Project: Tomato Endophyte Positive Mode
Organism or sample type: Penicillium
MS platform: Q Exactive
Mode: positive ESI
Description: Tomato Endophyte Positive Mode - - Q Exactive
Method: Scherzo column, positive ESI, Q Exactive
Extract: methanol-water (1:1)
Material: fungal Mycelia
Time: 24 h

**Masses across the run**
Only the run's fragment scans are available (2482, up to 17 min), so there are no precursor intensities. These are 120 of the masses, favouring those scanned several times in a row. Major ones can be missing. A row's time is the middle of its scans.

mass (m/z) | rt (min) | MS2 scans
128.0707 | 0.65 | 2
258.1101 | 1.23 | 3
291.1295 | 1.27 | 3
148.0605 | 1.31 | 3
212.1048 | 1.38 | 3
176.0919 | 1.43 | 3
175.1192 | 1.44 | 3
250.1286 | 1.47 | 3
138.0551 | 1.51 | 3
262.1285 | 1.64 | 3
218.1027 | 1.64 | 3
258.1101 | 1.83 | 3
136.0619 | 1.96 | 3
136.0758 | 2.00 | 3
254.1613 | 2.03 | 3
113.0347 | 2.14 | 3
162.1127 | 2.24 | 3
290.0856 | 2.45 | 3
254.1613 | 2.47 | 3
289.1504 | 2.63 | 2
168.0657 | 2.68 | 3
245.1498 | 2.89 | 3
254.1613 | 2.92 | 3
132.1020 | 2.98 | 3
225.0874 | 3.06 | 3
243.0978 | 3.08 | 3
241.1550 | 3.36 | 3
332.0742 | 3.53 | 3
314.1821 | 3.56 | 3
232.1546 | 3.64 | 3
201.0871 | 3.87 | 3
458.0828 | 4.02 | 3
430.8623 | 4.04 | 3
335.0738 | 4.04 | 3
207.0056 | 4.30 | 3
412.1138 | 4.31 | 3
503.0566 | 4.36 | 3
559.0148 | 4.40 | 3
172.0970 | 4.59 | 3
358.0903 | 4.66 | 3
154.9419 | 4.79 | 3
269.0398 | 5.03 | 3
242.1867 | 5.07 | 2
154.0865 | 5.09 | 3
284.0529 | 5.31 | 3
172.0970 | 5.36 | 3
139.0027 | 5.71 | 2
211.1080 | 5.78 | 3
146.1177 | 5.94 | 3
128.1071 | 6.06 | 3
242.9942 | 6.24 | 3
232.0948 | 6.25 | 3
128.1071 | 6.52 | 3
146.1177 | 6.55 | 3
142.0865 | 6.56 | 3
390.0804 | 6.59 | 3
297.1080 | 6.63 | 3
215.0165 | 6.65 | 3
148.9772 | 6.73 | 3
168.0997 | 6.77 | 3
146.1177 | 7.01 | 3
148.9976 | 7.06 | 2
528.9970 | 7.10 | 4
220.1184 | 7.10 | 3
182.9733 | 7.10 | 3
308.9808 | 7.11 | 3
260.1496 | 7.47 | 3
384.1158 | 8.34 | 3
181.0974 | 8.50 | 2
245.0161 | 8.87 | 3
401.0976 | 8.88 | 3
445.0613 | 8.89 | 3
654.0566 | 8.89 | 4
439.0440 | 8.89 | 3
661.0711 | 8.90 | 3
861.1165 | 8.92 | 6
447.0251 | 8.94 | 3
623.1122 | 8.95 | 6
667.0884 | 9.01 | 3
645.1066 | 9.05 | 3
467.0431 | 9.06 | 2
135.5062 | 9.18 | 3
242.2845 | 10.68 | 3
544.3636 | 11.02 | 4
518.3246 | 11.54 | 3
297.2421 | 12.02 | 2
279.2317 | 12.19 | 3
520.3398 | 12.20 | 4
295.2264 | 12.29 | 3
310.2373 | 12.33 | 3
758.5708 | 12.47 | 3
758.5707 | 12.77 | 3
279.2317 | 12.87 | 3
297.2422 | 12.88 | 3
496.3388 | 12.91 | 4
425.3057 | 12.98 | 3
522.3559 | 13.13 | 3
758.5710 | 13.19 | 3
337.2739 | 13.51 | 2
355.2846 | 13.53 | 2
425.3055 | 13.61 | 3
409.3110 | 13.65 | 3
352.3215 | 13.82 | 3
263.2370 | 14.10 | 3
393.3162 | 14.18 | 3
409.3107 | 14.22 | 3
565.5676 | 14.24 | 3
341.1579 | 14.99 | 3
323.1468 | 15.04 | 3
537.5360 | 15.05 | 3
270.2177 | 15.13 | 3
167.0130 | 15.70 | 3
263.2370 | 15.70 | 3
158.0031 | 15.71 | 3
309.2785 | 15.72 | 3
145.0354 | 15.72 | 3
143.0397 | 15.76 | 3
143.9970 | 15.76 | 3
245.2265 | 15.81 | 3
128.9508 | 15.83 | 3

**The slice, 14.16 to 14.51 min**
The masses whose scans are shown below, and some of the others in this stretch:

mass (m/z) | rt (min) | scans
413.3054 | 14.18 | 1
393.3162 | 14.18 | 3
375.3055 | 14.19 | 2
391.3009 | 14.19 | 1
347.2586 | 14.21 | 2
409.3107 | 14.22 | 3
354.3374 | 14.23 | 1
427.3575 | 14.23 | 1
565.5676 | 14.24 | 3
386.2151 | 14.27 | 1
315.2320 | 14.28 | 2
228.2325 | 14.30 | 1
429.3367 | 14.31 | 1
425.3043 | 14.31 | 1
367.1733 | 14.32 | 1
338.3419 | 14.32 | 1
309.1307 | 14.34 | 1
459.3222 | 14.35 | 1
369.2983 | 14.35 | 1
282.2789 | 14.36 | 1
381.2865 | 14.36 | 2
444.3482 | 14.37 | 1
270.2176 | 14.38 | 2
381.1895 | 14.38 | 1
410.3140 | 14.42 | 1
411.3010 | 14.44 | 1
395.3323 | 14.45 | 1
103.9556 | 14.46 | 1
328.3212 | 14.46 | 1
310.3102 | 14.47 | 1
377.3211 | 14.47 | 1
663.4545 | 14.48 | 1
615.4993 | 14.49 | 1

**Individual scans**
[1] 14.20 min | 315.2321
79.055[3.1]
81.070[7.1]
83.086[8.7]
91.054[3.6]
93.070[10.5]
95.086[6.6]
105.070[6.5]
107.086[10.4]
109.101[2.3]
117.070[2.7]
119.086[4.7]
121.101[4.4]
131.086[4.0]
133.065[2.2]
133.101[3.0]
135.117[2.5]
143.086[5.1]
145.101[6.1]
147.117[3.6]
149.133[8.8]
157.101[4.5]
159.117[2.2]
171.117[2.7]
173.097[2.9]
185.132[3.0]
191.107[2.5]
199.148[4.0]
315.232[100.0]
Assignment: Composition C21H31O2+; not identified further.
Fragment ions:
- 79.055 C6H7+
- 81.070 C6H9+
- 83.086 C6H11+
- 91.054 C7H7+
- 93.070 C7H9+
- 95.086 C7H11+
- 105.070 C8H9+
- 107.086 C8H11+
- 109.101 C8H13+
- 117.070 C9H9+
- 119.086 C9H11+
- 121.101 C9H13+
- 131.086 C10H11+
- 133.065 C9H9O+
- 133.101 C10H13+
- 135.117 C10H15+
- 143.086 C11H11+
- 145.101 C11H13+
- 147.117 C11H15+
- 149.133 C11H17+
- 157.101 C12H13+
- 159.117 C12H15+
- 171.117 C13H15+
- 173.097 C12H13O+
- 185.132 C14H17+
- 191.107 C12H15O2+
- 199.148 C15H19+
- 315.232 C21H31O2+ precursor

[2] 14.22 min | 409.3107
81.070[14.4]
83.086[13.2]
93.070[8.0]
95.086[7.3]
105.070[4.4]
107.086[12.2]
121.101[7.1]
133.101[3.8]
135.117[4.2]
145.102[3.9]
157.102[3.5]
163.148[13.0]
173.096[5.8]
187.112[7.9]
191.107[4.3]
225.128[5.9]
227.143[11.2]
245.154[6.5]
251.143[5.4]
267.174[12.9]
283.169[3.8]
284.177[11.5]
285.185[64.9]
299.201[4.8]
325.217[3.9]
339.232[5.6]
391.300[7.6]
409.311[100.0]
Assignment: Composition C28H41O2+; not identified further.
Fragment ions:
- 81.070 C6H9+
- 83.086 C6H11+
- 93.070 C7H9+
- 95.086 C7H11+
- 105.070 C8H9+
- 107.086 C8H11+
- 121.101 C9H13+
- 133.101 C10H13+
- 135.117 C10H15+
- 145.102 C11H13+
- 157.102 C12H13+
- 163.148 C12H19+
- 173.096 C12H13O+
- 187.112 C13H15O+
- 191.107 C12H15O2+
- 225.128 C16H17O+
- 227.143 C16H19O+
- 245.154 C16H21O2+
- 251.143 C18H19O+
- 267.174 C19H23O+
- 283.169 C19H23O2+
- 284.177 C19H24O2+•
- 285.185 C19H25O2+
- 299.201 C20H27O2+
- 325.217 C22H29O2+ loss of C6H12
- 339.232 C23H31O2+ loss of C5H10
- 391.300 C28H39O+ loss of H2O
- 409.311 C28H41O2+ precursor

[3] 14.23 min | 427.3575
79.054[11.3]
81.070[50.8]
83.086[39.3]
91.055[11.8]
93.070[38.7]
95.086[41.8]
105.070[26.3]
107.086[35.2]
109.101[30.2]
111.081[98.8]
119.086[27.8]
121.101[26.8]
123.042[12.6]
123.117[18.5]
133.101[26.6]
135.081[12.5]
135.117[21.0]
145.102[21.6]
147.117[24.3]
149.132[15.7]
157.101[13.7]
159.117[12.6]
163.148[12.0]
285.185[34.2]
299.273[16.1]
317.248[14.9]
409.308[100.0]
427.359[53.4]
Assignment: Composition C29H47O2+; not identified further. Likely class: Steroids and steroid derivatives.
Possible structures for C29H46O2 [M+H]+ (probability):
- 6% CC1CCC2(C)C3CCC4(C)C(CCC4C(C)C=CC(C)C(C)C)C3=CC(=O)C2(O)C1
- 5% C=C1C(=CC=C2CCCC3(C)C(C(C)C=CC(C)C(C)C)CCC23C)CC(O)CC1O
- 4% C=C(CCC(C)C1CCC2C3CC(C)(O)C4=CC(=O)CCC4(C)C3CCC12C)C(C)C
- 3% CC=C(CCC(C)C1CCC2C3CC(=O)C4CC(=O)CCC4(C)C3CCC12C)C(C)C
- 82% something else
Fragment ions:
- 79.054 C6H7+
- 81.070 C6H9+
- 83.086 C6H11+
- 91.055 C7H7+
- 93.070 C7H9+
- 95.086 C7H11+
- 105.070 C8H9+
- 107.086 C8H11+
- 109.101 C8H13+
- 111.081 C7H11O+
- 119.086 C9H11+
- 121.101 C9H13+
- 123.117 C9H15+
- 133.101 C10H13+
- 135.081 C9H11O+
- 135.117 C10H15+
- 145.102 C11H13+
- 147.117 C11H15+
- 149.132 C11H17+
- 157.101 C12H13+
- 159.117 C12H15+
- 163.148 C12H19+
- 285.185 C19H25O2+
- 299.273 C22H35+
- 317.248 C21H33O2+
- 427.359 C29H47O2+ precursor

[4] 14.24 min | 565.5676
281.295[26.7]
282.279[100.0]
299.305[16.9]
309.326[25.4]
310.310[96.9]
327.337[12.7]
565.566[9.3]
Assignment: Likely N-[2-(hexadecanoylamino)ethyl]octadecanamide, CCCCCCCCCCCCCCCCCC(=O)NCCNC(=O)CCCCCCCCCCCCCCC or a close isomer (C36H72N2O2, [M+H]+). Likely class: Fatty Acyls.
Fragment ions:
- 281.295 C18H37N2+
- 282.279 C18H36NO+
- 299.305 C18H39N2O+
- 309.326 C20H41N2+
- 310.310 C20H40NO+
- 327.337 C20H43N2O+
- 565.566 C36H73N2O2+ precursor

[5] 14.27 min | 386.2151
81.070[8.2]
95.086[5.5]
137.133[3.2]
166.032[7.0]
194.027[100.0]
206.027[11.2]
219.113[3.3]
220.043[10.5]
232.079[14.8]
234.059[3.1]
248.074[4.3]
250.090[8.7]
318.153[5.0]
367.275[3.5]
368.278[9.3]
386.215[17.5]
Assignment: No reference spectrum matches. Ranked ion formulas (unconfirmed): C23H32NO2S+, score 0.15; C17H33NNaO7+, score 0.10. Low-mass fragments fit 95.086 C7H11+, 81.070 C6H9+.

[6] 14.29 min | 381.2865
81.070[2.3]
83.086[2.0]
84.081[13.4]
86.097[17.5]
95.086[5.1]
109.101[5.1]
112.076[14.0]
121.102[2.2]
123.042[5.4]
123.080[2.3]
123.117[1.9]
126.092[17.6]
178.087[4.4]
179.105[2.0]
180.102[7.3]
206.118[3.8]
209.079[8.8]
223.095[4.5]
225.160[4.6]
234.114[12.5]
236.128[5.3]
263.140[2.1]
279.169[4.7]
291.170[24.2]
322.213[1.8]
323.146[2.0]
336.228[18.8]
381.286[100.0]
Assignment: Best ion formula, uncertain: C20H37N4O3+.
Possible structures for C20H36N4O3 [M+H]+ (probability):
- 39% CCCCN1C(=O)C(CC(=O)NCCCN(C)C)CC(C(=O)N(C)C)=C1C
- 61% something else
Fragment ions:
- 81.070 C6H9+
- 83.086 C6H11+
- 84.081 C5H10N+
- 86.097 C5H12N+
- 95.086 C7H11+
- 109.101 C8H13+
- 112.076 C6H10NO+
- 121.102 C9H13+
- 123.080 C8H11O+
- 123.117 C9H15+
- 126.092 C7H12NO+
- 178.087 C10H12NO2+
- 180.102 C10H14NO2+
- 206.118 C12H16NO2+
- 209.079 C9H11N3O3+•
- 223.095 C10H13N3O3+•
- 225.160 C12H21N2O2+
- 236.128 C13H18NO3+
- 322.213 C17H28N3O3+ loss of C3H9N
- 336.228 C18H30N3O3+ loss of C2H7N
- 381.286 C20H37N4O3+ precursor

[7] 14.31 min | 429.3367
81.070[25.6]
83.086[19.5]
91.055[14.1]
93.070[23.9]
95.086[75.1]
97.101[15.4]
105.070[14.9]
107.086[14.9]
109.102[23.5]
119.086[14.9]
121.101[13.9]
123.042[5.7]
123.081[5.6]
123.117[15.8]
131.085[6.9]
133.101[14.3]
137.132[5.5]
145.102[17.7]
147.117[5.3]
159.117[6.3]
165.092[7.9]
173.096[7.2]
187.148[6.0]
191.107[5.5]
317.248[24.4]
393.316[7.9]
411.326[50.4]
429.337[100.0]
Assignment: Composition C28H45O3+; not identified further.
Fragment ions:
- 81.070 C6H9+
- 83.086 C6H11+
- 91.055 C7H7+
- 93.070 C7H9+
- 95.086 C7H11+
- 97.101 C7H13+
- 105.070 C8H9+
- 107.086 C8H11+
- 109.102 C8H13+
- 119.086 C9H11+
- 121.101 C9H13+
- 123.081 C8H11O+
- 123.117 C9H15+
- 131.085 C10H11+
- 133.101 C10H13+
- 137.132 C10H17+
- 145.102 C11H13+
- 147.117 C11H15+
- 159.117 C12H15+
- 165.092 C10H13O2+
- 173.096 C12H13O+
- 187.148 C14H19+
- 191.107 C12H15O2+
- 317.248 C21H33O2+
- 393.316 C28H41O+ loss of 2 H2O
- 411.326 C28H43O2+ loss of H2O
- 429.337 C28H45O3+ precursor

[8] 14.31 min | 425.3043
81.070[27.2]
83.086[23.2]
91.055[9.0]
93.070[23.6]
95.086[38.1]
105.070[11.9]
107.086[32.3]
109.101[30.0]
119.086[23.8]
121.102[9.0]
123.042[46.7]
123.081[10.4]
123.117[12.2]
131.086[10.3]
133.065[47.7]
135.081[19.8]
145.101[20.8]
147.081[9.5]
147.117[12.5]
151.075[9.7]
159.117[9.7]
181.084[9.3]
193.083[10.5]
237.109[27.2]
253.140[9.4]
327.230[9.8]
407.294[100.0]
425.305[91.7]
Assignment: Best ion formula, uncertain: C28H41O3+.
Fragment ions:
- 81.070 C6H9+
- 83.086 C6H11+
- 91.055 C7H7+
- 93.070 C7H9+
- 95.086 C7H11+
- 105.070 C8H9+
- 107.086 C8H11+
- 109.101 C8H13+
- 119.086 C9H11+
- 121.102 C9H13+
- 123.081 C8H11O+
- 123.117 C9H15+
- 131.086 C10H11+
- 133.065 C9H9O+
- 135.081 C9H11O+
- 145.101 C11H13+
- 147.081 C10H11O+
- 147.117 C11H15+
- 151.075 C9H11O2+
- 159.117 C12H15+
- 407.294 C28H39O2+ loss of H2O
- 425.305 C28H41O3+ precursor

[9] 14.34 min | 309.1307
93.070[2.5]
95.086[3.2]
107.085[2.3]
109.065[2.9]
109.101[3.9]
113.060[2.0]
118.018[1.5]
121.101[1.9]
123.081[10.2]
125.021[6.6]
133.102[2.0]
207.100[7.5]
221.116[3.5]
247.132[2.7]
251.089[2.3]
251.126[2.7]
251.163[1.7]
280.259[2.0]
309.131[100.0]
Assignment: Best ion formula, uncertain: C14H22NaO6+. The call may need more than this one scan.
Possible structures for C14H22O6 [M+Na]+ (probability):
- 22% COc1cc(CCCO)cc(OC)c1OC(CO)CO
- 78% something else
Fragment ions:
- 93.070 C7H9+
- 95.086 C7H11+
- 107.085 C8H11+
- 109.065 C7H9O+
- 109.101 C8H13+
- 113.060 C6H9O2+
- 121.101 C9H13+
- 123.081 C8H11O+
- 125.021 C4H6NaO3+
- 133.102 C10H13+
- 207.100 C10H16NaO3+
- 221.116 C11H18NaO3+ loss of C3H4O3
- 247.132 C13H20NaO3+ loss of CH2O3
- 251.089 C11H16NaO5+ loss of C3H6O
- 251.126 C12H20NaO4+ loss of C2H2O2
- 309.131 C14H22NaO6+ precursor

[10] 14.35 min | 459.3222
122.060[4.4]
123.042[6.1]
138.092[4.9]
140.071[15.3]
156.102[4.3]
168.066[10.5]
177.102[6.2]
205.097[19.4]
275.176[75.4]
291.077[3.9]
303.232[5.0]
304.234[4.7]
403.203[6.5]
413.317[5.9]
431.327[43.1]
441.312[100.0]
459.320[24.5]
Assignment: Composition C27H43N2O4+; not identified further.
Fragment ions:
- 122.060 C7H8NO+
- 138.092 C8H12NO+
- 140.071 C7H10NO2+
- 156.102 C8H14NO2+
- 168.066 C8H10NO3+
- 177.102 C10H13N2O+
- 205.097 C11H13N2O2+
- 275.176 C16H23N2O2+
- 303.232 C20H31O2+
- 413.317 C26H41N2O2+ loss of CH2O2
- 431.327 C26H43N2O3+ loss of CO
- 441.312 C27H41N2O3+ loss of H2O
- 459.320 C27H43N2O4+ precursor

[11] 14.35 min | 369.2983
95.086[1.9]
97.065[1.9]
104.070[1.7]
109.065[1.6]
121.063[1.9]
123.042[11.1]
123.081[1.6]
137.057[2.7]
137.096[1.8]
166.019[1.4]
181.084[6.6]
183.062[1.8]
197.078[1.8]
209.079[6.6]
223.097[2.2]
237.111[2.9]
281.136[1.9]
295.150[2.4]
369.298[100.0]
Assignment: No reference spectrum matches. No formula scored well. Low-mass fragments fit 123.081 C8H11O+, 109.065 C7H9O+, 97.065 C6H9O+, 95.086 C7H11+.

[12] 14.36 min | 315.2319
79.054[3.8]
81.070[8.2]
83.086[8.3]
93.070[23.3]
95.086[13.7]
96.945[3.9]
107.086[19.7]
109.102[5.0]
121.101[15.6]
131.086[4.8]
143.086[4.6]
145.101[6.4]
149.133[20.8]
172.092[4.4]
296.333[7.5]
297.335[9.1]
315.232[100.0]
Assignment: Likely oxymetholone, CC12CC(=CO)C(=O)CC1CCC1C2CCC2(C)C1CCC2(C)O (C21H32O3, [M+H-H2O]+). Likely class: Steroids and steroid derivatives.
Possible structures for C21H32O3 [M+H-H2O]+ (probability):
- 79% oxymetholone, CC12CC(=CO)C(=O)CC1CCC1C2CCC2(C)C1CCC2(C)O
- 21% something else
Fragment ions:
- 79.054 C6H7+
- 81.070 C6H9+
- 83.086 C6H11+
- 93.070 C7H9+
- 95.086 C7H11+
- 107.086 C8H11+
- 109.102 C8H13+
- 121.101 C9H13+
- 131.086 C10H11+
- 143.086 C11H11+
- 145.101 C11H13+
- 149.133 C11H17+
- 315.232 C21H31O2+ precursor

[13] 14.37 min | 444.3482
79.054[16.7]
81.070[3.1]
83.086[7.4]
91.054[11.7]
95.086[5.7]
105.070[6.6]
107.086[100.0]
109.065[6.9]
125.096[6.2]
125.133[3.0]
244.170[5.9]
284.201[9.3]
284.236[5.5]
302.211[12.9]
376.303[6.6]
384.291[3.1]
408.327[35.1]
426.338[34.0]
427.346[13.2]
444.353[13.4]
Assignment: Composition C28H46NO3+; not identified further.
Fragment ions:
- 79.054 C6H7+
- 83.086 C6H11+
- 91.054 C7H7+
- 95.086 C7H11+
- 105.070 C8H9+
- 107.086 C8H11+
- 109.065 C7H9O+
- 125.096 C8H13O+
- 244.170 C16H22NO+
- 284.201 C19H26NO+
- 302.211 C19H28NO2+
- 408.327 C28H42NO+ loss of 2 H2O
- 426.338 C28H44NO2+ loss of H2O
- 427.346 C28H45NO2+•

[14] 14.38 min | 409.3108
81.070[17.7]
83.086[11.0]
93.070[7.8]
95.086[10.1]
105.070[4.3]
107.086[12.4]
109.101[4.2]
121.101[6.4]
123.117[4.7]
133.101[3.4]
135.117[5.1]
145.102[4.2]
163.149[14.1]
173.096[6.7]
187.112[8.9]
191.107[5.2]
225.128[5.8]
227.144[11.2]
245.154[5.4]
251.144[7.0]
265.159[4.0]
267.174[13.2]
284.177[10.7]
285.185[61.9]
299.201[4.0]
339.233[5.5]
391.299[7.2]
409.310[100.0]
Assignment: Composition C28H41O2+; not identified further.
Fragment ions:
- 81.070 C6H9+
- 83.086 C6H11+
- 93.070 C7H9+
- 95.086 C7H11+
- 105.070 C8H9+
- 107.086 C8H11+
- 109.101 C8H13+
- 121.101 C9H13+
- 123.117 C9H15+
- 133.101 C10H13+
- 135.117 C10H15+
- 145.102 C11H13+
- 163.149 C12H19+
- 173.096 C12H13O+
- 187.112 C13H15O+
- 191.107 C12H15O2+
- 225.128 C16H17O+
- 227.144 C16H19O+
- 245.154 C16H21O2+
- 251.144 C18H19O+
- 265.159 C19H21O+
- 267.174 C19H23O+
- 284.177 C19H24O2+•
- 285.185 C19H25O2+
- 299.201 C20H27O2+
- 339.233 C23H31O2+ loss of C5H10
- 391.299 C28H39O+ loss of H2O
- 409.310 C28H41O2+ precursor

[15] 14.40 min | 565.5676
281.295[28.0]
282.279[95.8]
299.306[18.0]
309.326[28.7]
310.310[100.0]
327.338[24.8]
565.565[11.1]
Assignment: Likely N-[2-(hexadecanoylamino)ethyl]octadecanamide, CCCCCCCCCCCCCCCCCC(=O)NCCNC(=O)CCCCCCCCCCCCCCC or a close isomer (C36H72N2O2, [M+H]+). Likely class: Fatty Acyls.
Fragment ions:
- 281.295 C18H37N2+
- 282.279 C18H36NO+
- 299.306 C18H39N2O+
- 309.326 C20H41N2+
- 310.310 C20H40NO+
- 327.338 C20H43N2O+
- 565.565 C36H73N2O2+ precursor

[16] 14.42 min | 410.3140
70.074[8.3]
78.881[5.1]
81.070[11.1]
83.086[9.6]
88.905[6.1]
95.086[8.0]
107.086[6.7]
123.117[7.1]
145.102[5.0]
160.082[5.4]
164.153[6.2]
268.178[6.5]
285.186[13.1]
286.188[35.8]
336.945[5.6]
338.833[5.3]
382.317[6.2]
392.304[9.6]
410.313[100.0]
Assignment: Composition C28H41O2+; not identified further. What was isolated is the M+1 isotope of that ion.

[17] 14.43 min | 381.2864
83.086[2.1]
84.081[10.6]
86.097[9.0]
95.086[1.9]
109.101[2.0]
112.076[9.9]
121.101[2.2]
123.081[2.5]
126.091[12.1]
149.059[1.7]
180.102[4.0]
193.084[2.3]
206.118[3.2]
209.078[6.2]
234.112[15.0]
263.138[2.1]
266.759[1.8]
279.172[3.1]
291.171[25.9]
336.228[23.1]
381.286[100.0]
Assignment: Best ion formula, uncertain: C20H37N4O3+. This scan alone may not settle the call.
Fragment ions:
- 83.086 C6H11+
- 84.081 C5H10N+
- 86.097 C5H12N+
- 95.086 C7H11+
- 109.101 C8H13+
- 112.076 C6H10NO+
- 121.101 C9H13+
- 123.081 C8H11O+
- 126.091 C7H12NO+
- 149.059 C9H9O2+
- 180.102 C10H14NO2+
- 206.118 C12H16NO2+
- 279.172 C15H23N2O3+
- 336.228 C18H30N3O3+ loss of C2H7N
- 381.286 C20H37N4O3+ precursor

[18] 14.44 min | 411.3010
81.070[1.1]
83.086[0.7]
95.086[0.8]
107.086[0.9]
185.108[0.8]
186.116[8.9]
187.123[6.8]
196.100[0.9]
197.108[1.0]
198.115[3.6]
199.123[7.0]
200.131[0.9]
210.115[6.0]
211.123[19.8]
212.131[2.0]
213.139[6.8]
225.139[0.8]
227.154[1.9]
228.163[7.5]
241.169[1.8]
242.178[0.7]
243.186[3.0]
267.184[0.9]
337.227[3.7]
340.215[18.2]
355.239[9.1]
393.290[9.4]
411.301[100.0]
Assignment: Composition C26H39N2O2+; not identified further.
Fragment ions:
- 81.070 C6H9+
- 107.086 C8H11+
- 186.116 C12H14N2+•
- 187.123 C12H15N2+
- 197.108 C13H13N2+
- 198.115 C13H14N2+•
- 199.123 C13H15N2+
- 210.115 C14H14N2+•
- 211.123 C14H15N2+
- 212.131 C14H16N2+•
- 213.139 C14H17N2+
- 227.154 C15H19N2+
- 228.163 C15H20N2+•
- 241.169 C16H21N2+
- 243.186 C16H23N2+
- 337.227 C22H29N2O+ loss of C4H10O
- 340.215 C21H28N2O2+•
- 355.239 C22H31N2O2+ loss of C4H8
- 393.290 C26H37N2O+ loss of H2O
- 411.301 C26H39N2O2+ precursor

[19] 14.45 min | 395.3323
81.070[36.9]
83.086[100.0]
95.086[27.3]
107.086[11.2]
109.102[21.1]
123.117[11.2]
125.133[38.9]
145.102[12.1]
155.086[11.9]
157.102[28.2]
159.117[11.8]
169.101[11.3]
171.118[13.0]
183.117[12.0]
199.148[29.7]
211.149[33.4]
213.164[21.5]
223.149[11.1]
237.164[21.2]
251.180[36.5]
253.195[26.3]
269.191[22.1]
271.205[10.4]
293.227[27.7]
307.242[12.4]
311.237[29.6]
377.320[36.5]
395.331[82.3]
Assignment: Composition C28H43O+; not identified further. Likely class: Steroids and steroid derivatives.
Possible structures for C28H42O [M+H]+ (probability):
- 10% CC(C)C(C)C=CC(C)C1CC=C2C3=C(CCC21C)C1(C)CCC(O)CC1=CC3
- 90% something else
Fragment ions:
- 81.070 C6H9+
- 83.086 C6H11+
- 95.086 C7H11+
- 107.086 C8H11+
- 109.102 C8H13+
- 123.117 C9H15+
- 125.133 C9H17+
- 145.102 C11H13+
- 155.086 C12H11+
- 157.102 C12H13+
- 159.117 C12H15+
- 169.101 C13H13+
- 171.118 C13H15+
- 183.117 C14H15+
- 199.148 C15H19+
- 211.149 C16H19+
- 213.164 C16H21+
- 223.149 C17H19+
- 237.164 C18H21+
- 251.180 C19H23+
- 253.195 C19H25+
- 269.191 C19H25O+
- 271.205 C19H27O+
- 293.227 C22H29+
- 307.242 C23H31+ loss of C5H12O
- 311.237 C22H31O+ loss of C6H12
- 377.320 C28H41+ loss of H2O
- 395.331 C28H43O+ precursor

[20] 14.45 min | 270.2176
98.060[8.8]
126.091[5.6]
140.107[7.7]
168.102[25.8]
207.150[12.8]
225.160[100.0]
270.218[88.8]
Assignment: Ion C14H28N3O2+, likely [M+H]+ of C14H27N3O2; structure open.
Fragment ions:
- 98.060 C5H8NO+
- 126.091 C7H12NO+
- 140.107 C8H14NO+
- 168.102 C9H14NO2+
- 207.150 C12H19N2O+
- 225.160 C12H21N2O2+ loss of C2H7N
- 270.218 C14H28N3O2+ precursor

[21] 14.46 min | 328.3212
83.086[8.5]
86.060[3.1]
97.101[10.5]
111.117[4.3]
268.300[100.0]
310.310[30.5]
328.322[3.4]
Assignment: Ion C20H42NO2+, likely [M+H]+ of C20H41NO2; structure open.
Possible structures for C20H41NO2 [M+H]+ (probability):
- 10% N-[(2S,3R)-3-hydroxyoctadecan-2-yl]acetamide, CCCCCCCCCCCCCCCC(O)C(C)NC(C)=O
- 7% N-(18-hydroxyoctadecyl)acetamide, CC(=O)NCCCCCCCCCCCCCCCCCCO
- 4% NAE 18:0, CCCCCCCCCCCCCCCCCC(=O)NCCO
- 79% something else
Fragment ions:
- 83.086 C6H11+
- 97.101 C7H13+
- 111.117 C8H15+
- 268.300 C18H38N+ loss of C2H4O2
- 310.310 C20H40NO+ loss of H2O
- 328.322 C20H42NO2+ precursor

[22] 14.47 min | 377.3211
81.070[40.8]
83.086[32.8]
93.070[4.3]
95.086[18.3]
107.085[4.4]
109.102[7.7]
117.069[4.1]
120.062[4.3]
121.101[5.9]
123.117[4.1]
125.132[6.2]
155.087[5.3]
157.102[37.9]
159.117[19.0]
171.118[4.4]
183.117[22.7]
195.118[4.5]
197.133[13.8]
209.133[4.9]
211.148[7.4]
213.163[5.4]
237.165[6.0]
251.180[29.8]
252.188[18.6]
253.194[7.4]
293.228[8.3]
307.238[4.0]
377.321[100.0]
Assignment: Composition C28H41+; not identified further. Likely class: Steroids and steroid derivatives.
Possible structures (probability):
- 10% CC(C)C(C)C=CC(C)C1CCC2C3=CC=C4C=CCCC4(C)C3=CCC21C as [M+H]+
- 3% 1alpha-hydroxyvitamin D2, C=C1C(=CC=C2CCCC3(C)C2CCC3C(C)C=CC(C)C(C)C)CC(O)CC1O as [M+H-2H2O]+
- 87% something else
Fragment ions:
- 81.070 C6H9+
- 83.086 C6H11+
- 93.070 C7H9+
- 95.086 C7H11+
- 107.085 C8H11+
- 109.102 C8H13+
- 117.069 C9H9+
- 121.101 C9H13+
- 123.117 C9H15+
- 125.132 C9H17+
- 155.087 C12H11+
- 157.102 C12H13+
- 159.117 C12H15+
- 171.118 C13H15+
- 183.117 C14H15+
- 195.118 C15H15+
- 197.133 C15H17+
- 209.133 C16H17+
- 211.148 C16H19+
- 237.165 C18H21+
- 251.180 C19H23+
- 252.188 C19H24+•
- 253.194 C19H25+
- 293.228 C22H29+ loss of C6H12
- 377.321 C28H41+ precursor

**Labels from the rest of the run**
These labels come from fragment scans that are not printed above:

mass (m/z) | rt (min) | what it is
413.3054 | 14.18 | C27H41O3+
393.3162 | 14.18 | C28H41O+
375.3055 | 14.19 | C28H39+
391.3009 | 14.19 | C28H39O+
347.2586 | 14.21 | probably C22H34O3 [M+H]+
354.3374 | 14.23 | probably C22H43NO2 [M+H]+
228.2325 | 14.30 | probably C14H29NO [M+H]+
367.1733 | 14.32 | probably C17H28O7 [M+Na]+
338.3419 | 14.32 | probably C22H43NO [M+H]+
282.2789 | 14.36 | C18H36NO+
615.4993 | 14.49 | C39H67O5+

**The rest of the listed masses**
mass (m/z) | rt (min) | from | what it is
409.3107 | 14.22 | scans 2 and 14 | C28H41O2+
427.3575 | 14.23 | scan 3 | C29H47O2+
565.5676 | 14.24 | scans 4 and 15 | likely N-[2-(hexadecanoylamino)ethyl]octadecanamide or an isomer, C36H72N2O2 [M+H]+, usually a lab contaminant
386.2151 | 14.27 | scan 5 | unlabelled
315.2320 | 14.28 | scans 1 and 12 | likely oxymetholone, C21H32O3 [M+H-H2O]+
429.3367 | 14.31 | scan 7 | C28H45O3+
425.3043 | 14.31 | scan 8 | tentatively C28H41O3+
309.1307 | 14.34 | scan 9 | tentatively C14H22NaO6+
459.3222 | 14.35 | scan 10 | C27H43N2O4+
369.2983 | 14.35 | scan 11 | unlabelled
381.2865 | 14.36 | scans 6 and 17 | tentatively C20H37N4O3+
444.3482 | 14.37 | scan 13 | C28H46NO3+
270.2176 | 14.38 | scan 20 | probably C14H27N3O2 [M+H]+
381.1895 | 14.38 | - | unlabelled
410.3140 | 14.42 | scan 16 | perhaps an isotope peak of C28H41O2+
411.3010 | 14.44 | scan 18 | C26H39N2O2+
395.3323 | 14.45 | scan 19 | C28H43O+
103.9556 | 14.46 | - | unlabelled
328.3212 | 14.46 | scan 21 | probably C20H41NO2 [M+H]+
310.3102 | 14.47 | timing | probably [M+H-H2O]+ of the molecule that gives 328.3212 (C20H41NO2)
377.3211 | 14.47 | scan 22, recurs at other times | C28H41+ (perhaps background, or a peak's tail)
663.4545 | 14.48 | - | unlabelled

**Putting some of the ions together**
- At 14.46 min, 2 masses probably come from one molecule, C20H41NO2: 328.3212 [M+H]+ and 310.3102 [M+H-H2O]+.